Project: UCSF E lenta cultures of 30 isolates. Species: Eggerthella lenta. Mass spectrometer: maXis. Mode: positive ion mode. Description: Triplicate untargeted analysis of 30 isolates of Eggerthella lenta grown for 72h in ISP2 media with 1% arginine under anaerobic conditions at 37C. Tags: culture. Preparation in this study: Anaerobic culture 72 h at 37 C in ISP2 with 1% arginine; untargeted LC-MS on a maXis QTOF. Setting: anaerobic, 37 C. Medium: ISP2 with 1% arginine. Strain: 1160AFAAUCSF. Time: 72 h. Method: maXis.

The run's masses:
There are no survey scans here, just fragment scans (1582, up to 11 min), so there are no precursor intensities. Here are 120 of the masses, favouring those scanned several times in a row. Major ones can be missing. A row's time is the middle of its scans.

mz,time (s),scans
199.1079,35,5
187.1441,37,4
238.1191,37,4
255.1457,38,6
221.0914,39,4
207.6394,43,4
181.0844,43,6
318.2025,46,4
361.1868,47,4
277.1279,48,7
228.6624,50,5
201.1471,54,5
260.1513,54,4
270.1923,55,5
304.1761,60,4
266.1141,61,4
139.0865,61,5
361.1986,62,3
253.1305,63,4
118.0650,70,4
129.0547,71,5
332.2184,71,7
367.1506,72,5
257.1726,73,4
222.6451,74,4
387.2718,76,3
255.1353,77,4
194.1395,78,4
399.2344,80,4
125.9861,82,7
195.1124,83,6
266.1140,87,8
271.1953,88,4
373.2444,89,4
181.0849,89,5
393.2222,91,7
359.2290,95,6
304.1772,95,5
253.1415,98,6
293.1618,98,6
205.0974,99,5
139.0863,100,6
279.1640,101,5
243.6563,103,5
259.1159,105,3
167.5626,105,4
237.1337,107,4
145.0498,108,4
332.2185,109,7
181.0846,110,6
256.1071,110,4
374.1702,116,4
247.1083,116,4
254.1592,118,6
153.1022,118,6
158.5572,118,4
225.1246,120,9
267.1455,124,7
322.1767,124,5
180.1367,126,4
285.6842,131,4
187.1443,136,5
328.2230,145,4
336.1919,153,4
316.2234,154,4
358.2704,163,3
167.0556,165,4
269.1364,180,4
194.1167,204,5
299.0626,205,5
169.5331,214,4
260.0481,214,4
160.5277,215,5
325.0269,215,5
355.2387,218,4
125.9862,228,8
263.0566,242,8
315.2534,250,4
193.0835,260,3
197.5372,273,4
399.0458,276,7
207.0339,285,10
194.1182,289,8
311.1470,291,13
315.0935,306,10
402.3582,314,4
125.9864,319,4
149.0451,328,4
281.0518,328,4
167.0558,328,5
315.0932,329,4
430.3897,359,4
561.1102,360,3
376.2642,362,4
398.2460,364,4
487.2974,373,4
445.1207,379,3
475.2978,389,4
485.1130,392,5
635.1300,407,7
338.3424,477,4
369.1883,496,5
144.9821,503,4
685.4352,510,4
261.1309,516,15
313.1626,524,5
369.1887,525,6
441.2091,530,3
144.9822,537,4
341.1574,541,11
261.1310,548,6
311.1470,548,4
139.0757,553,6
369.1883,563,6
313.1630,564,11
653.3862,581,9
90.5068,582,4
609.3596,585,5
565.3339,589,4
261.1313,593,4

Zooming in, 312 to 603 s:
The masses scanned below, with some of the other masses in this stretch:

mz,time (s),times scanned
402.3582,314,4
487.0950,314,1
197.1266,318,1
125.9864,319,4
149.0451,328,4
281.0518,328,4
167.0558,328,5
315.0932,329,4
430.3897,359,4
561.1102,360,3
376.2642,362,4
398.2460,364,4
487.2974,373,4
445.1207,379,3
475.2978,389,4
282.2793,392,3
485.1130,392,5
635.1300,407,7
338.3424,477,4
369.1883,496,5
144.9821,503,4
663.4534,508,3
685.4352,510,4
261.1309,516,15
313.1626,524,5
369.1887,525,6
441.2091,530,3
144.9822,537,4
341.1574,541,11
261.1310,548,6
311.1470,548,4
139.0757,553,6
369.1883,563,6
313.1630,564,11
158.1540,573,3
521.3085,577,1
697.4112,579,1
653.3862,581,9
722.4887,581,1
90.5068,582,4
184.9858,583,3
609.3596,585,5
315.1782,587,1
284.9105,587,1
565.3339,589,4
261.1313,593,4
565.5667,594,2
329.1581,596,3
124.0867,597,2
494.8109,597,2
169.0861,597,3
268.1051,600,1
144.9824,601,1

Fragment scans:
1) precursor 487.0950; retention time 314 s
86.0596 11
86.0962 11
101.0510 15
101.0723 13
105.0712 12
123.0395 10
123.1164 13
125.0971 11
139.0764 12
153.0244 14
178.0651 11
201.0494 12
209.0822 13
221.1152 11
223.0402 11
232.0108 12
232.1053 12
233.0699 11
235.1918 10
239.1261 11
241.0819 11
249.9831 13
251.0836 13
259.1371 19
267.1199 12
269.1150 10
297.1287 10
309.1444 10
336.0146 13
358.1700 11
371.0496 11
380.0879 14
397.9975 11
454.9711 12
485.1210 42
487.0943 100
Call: By mass alone: 139.0764 C8H11O2+, 125.0971 C8H13O+, 123.1164 C9H15+, 86.0962 C5H12N+, 86.0596 C4H8NO+.

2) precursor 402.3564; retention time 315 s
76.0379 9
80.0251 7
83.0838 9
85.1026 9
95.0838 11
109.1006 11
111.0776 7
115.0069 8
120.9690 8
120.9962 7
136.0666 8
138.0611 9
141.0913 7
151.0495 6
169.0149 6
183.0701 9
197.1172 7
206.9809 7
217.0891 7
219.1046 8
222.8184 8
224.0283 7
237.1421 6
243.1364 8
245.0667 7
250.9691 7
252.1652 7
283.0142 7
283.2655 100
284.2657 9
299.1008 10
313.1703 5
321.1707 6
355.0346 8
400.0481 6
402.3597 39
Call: Best ion formula, uncertain: C23H48NO4+. This scan alone may not settle the call.

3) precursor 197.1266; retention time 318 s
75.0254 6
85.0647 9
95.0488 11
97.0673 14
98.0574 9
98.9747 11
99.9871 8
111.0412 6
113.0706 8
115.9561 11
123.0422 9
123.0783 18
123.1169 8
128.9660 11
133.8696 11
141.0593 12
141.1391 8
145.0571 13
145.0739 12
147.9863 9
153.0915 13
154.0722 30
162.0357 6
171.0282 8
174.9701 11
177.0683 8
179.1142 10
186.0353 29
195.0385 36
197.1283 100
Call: By mass alone: 141.1391 C8H17N2+, 123.1169 C9H15+, 113.0706 C5H9N2O+.

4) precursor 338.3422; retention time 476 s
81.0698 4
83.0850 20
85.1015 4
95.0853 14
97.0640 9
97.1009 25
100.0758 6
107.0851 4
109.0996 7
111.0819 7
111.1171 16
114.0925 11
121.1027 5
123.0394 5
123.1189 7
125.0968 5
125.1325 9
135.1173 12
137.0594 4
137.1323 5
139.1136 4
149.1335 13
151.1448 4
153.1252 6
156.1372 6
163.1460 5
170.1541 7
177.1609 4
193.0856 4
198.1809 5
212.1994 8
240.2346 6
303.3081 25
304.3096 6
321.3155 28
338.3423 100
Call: C22H44NO+; most likely C22H43NO as [M+H]+. No structure assigned. Confidence 0.97. Likely class: Fatty Acyls.
Assigned peaks: m/z 81.0698 C6H9+; m/z 83.0850 C6H11+; m/z 85.1015 C6H13+; m/z 95.0853 C7H11+; m/z 97.0640 C6H9O+; m/z 97.1009 C7H13+; m/z 100.0758 C5H10NO+; m/z 107.0851 C8H11+; m/z 111.1171 C8H15+; m/z 114.0925 C6H12NO+; m/z 125.0968 C8H13O+; m/z 125.1325 C9H17+; m/z 135.1173 C10H15+; m/z 137.1323 C10H17+; m/z 149.1335 C11H17+; m/z 170.1541 C10H20NO+; m/z 321.3155 C22H41O+; m/z 338.3423 C22H44NO+ precursor

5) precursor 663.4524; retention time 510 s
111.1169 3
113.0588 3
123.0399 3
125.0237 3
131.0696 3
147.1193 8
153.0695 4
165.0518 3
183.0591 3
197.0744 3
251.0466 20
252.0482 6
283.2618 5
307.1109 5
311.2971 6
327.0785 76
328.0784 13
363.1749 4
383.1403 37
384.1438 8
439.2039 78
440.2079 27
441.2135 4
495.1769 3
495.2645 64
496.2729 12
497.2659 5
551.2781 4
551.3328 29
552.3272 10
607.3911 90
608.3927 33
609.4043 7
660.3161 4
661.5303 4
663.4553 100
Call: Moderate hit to Tris(2,4-di-tert-butylphenyl)phosphate, CC(C)(C)c1ccc(OP(=O)(Oc2ccc(C(C)(C)C)cc2C(C)(C)C)Oc2ccc(C(C)(C)C)cc2C(C)(C)C)c(C(C)(C)C)c1; C42H63O4P as [M+H]+. The formula is firmer than the structure. (Organic phosphoric acids and derivatives).
Assigned peaks: m/z 327.0785 C18H16O4P+; m/z 383.1403 C22H24O4P+; m/z 439.2039 C26H32O4P+; m/z 495.2645 C30H40O4P+; m/z 496.2729 C30H41O4P+•; m/z 551.3328 C34H48O4P+; m/z 607.3911 C38H56O4P+; m/z 663.4553 C42H64O4P+ precursor

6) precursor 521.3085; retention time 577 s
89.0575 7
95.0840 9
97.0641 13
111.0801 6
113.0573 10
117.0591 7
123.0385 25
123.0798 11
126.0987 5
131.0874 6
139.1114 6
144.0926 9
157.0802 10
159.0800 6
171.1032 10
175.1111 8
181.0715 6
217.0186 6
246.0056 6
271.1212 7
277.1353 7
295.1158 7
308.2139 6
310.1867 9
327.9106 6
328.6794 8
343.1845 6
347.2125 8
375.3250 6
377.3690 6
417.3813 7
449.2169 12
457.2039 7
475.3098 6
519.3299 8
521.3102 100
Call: Best ion formula, uncertain: C27H46NaO8+. This scan alone may not settle the call.

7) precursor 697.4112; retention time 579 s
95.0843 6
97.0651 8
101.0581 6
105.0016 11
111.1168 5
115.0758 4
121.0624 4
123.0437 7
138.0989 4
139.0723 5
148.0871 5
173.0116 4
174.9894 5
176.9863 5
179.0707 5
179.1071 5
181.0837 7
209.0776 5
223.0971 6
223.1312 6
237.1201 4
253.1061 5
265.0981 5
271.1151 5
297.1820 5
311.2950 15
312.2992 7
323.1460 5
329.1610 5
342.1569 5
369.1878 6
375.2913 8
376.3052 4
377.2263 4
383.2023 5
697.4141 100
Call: By mass alone: 115.0758 C6H11O2+, 111.1168 C8H15+.

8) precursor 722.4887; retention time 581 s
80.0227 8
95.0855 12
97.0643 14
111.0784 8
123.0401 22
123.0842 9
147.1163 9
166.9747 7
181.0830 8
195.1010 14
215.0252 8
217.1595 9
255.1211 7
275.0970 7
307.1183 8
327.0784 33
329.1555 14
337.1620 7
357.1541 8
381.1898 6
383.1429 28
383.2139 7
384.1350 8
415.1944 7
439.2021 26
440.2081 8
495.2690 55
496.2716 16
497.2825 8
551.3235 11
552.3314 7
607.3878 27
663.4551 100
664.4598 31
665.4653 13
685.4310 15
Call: Best ion formula, uncertain: C44H69NO5P+. Confidence 0.58.
Assigned peaks: m/z 95.0855 C7H11+; m/z 97.0643 C6H9O+; m/z 147.1163 C11H15+; m/z 217.1595 C15H21O+; m/z 327.0784 C18H16O4P+; m/z 329.1555 C23H21O2+; m/z 384.1350 C21H23NO4P+; m/z 439.2021 C26H32O4P+; m/z 495.2690 C30H40O4P+; m/z 497.2825 C30H42O4P+; m/z 663.4551 C42H64O4P+

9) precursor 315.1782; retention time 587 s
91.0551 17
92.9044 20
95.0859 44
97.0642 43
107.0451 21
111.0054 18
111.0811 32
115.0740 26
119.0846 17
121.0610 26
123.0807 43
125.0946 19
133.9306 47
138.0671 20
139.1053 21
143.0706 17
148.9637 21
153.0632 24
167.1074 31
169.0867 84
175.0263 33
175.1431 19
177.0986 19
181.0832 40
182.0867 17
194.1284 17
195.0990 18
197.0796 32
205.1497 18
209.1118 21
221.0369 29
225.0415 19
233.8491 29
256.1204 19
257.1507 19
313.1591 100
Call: By mass alone: 111.0811 C7H11O+, 95.0859 C7H11+, 91.0551 C7H7+.

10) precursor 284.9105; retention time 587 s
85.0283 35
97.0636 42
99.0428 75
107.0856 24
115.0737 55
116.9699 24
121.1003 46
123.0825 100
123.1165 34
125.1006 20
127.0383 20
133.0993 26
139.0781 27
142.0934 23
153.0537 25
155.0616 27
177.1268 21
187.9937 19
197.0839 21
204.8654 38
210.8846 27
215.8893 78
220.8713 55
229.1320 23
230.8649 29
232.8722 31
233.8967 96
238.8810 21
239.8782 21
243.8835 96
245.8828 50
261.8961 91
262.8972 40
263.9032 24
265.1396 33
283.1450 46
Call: Unassigned.

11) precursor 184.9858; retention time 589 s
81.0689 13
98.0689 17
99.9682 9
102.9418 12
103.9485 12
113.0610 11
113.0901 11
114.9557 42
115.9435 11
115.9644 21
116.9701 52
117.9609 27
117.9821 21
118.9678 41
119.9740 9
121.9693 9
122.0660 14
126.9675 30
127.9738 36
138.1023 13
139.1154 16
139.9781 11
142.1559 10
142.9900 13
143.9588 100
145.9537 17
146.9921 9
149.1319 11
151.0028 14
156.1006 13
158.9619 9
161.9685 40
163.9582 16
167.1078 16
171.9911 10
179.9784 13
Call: Reads as inorganic or metal-containing ion. Confidence 0.65.

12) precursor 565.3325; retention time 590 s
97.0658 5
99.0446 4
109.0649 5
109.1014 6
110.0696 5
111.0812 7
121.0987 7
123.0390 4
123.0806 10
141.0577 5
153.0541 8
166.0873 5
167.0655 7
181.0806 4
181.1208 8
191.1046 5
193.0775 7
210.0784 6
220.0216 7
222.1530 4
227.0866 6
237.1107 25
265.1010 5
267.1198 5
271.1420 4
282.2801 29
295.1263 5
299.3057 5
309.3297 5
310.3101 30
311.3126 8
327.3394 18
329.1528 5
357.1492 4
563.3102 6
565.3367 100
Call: By mass alone: 111.0812 C7H11O+, 109.1014 C8H13+, 99.0446 C5H7O2+, 97.0658 C6H9O+.

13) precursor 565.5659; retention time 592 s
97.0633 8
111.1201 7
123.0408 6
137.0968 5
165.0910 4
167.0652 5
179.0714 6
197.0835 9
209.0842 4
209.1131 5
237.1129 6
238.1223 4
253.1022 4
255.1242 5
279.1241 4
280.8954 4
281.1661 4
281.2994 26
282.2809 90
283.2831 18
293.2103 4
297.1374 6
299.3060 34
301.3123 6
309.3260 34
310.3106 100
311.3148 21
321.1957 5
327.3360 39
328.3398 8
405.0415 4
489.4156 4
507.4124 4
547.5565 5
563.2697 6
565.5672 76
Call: Likely N-[2-(hexadecanoylamino)ethyl]octadecanamide, CCCCCCCCCCCCCCCCCC(=O)NCCNC(=O)CCCCCCCCCCCCCCC or a close isomer (C36H72N2O2, [M+H]+). Confidence 0.71.
Assigned peaks: m/z 137.0968 C9H13O+; m/z 165.0910 C10H13O2+; m/z 282.2809 C18H36NO+; m/z 299.3060 C18H39N2O+; m/z 309.3260 C20H41N2+; m/z 310.3106 C20H40NO+; m/z 327.3360 C20H43N2O+; m/z 547.5565 C36H71N2O+; m/z 565.5672 C36H73N2O2+ precursor

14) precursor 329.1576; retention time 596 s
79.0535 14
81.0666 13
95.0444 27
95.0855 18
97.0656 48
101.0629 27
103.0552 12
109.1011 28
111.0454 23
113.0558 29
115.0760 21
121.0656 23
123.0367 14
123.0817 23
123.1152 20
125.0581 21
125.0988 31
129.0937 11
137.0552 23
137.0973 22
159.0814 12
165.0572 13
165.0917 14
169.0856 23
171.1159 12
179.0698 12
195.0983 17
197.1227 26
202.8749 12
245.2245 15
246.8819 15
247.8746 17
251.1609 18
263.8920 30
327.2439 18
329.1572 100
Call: Best ion formula, uncertain: C14H26NaO7+. This ion alone may not settle the call.

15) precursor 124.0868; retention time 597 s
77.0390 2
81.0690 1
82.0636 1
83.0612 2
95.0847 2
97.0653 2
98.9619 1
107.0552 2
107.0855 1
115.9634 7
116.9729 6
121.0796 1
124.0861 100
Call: The ion is C6H10N3+. This scan alone may not settle the call.

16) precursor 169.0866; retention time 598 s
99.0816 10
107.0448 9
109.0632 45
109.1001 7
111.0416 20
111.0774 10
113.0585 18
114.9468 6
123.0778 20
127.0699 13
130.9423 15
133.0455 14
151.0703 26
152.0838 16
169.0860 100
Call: Best ion formula, uncertain: C9H13O3+.

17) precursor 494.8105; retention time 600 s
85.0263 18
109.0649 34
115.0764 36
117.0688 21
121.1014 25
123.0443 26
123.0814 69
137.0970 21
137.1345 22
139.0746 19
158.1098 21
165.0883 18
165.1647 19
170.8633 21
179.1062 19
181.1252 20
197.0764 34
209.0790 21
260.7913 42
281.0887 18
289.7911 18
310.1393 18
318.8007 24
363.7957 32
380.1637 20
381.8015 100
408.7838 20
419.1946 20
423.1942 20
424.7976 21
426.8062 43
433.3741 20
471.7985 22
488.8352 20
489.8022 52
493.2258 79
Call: By mass alone: 165.1647 C12H21+, 137.0970 C9H13O+, 123.0814 C8H11O+, 121.1014 C9H13+, 115.0764 C6H11O2+.

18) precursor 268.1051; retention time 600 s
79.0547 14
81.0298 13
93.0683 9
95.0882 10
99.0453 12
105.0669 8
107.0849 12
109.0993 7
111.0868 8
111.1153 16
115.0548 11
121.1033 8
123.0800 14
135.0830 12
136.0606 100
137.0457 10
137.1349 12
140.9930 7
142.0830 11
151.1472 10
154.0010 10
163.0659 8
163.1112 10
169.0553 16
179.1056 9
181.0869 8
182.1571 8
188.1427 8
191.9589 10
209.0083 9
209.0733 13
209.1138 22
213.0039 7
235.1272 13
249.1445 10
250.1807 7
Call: Best ion formula, uncertain: C10H14N5O4+. Confidence 0.63.
Assigned peaks: m/z 79.0547 C6H7+; m/z 105.0669 C3H9N2O2+; m/z 136.0606 C4H10NO4+; m/z 137.0457 C5H5N4O+; m/z 140.9930 C4HN2O4+

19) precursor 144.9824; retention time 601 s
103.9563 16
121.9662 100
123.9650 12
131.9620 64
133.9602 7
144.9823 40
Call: Reads as inorganic or metal-containing ion. Confidence 0.80.

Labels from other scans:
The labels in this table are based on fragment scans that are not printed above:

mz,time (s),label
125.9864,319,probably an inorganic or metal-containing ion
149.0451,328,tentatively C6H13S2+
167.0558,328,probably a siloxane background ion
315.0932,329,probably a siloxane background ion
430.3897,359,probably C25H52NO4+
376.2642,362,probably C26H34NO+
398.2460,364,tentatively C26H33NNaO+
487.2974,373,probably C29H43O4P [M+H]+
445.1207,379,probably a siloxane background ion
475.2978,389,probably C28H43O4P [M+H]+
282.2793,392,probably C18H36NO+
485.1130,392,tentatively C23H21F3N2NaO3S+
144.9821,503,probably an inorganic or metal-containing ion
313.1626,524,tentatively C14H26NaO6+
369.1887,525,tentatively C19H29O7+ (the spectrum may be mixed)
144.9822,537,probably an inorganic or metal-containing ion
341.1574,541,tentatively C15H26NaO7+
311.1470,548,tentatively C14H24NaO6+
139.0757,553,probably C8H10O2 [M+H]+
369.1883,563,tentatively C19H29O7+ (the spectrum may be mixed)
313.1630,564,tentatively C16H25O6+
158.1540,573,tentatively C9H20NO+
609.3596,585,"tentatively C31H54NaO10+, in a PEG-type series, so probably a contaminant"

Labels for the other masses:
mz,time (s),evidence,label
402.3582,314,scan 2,tentatively C23H48NO4+
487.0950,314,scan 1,not assigned
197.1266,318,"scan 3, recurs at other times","not assigned (perhaps background, or a peak's tail)"
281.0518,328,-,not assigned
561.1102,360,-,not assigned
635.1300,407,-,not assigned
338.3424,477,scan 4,probably C22H43NO [M+H]+
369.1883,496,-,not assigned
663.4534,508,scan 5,"tentatively Tris(2,4-di-tert-butylphenyl)phosphate or an isomer, C42H63O4P [M+H]+, usually a lab contaminant"
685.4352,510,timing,"probably [M+Na]+ of the molecule that gives 663.4534 (tentatively Tris(2,4-di-tert-butylphenyl)phosphate or an isomer), usually a lab contaminant"
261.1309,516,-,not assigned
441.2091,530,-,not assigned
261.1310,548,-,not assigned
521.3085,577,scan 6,"tentatively C27H46NaO8+, in a PEG-type series, so probably a contaminant"
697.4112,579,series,"likely an ethoxylated polymer, in a series 44.026 Da apart in neutral mass"
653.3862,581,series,"likely an ethoxylated polymer, in a series 44.026 Da apart in neutral mass"
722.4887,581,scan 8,tentatively C44H69NO5P+
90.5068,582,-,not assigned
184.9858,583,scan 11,probably an inorganic or metal-containing ion
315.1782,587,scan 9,not assigned
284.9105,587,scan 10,not assigned
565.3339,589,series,"likely an ethoxylated polymer, in a series 44.026 Da apart in neutral mass"
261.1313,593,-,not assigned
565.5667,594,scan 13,"likely N-[2-(hexadecanoylamino)ethyl]octadecanamide or an isomer, C36H72N2O2 [M+H]+, usually a lab contaminant"
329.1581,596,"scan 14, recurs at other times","tentatively C14H26NaO7+ (perhaps background, or a peak's tail)"
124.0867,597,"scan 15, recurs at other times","probably C6H10N3+ (perhaps background, or a peak's tail)"
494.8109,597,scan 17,not assigned
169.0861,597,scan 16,tentatively C9H13O3+
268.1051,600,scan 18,tentatively C10H14N5O4+
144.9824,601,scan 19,probably an inorganic or metal-containing ion

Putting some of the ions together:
- At 508 s, 2 masses probably come from one molecule, tentatively Tris(2,4-di-tert-butylphenyl)phosphate or an isomer (C42H63O4P), usually a lab contaminant: 663.4534 [M+H]+ and 685.4352 [M+Na]+.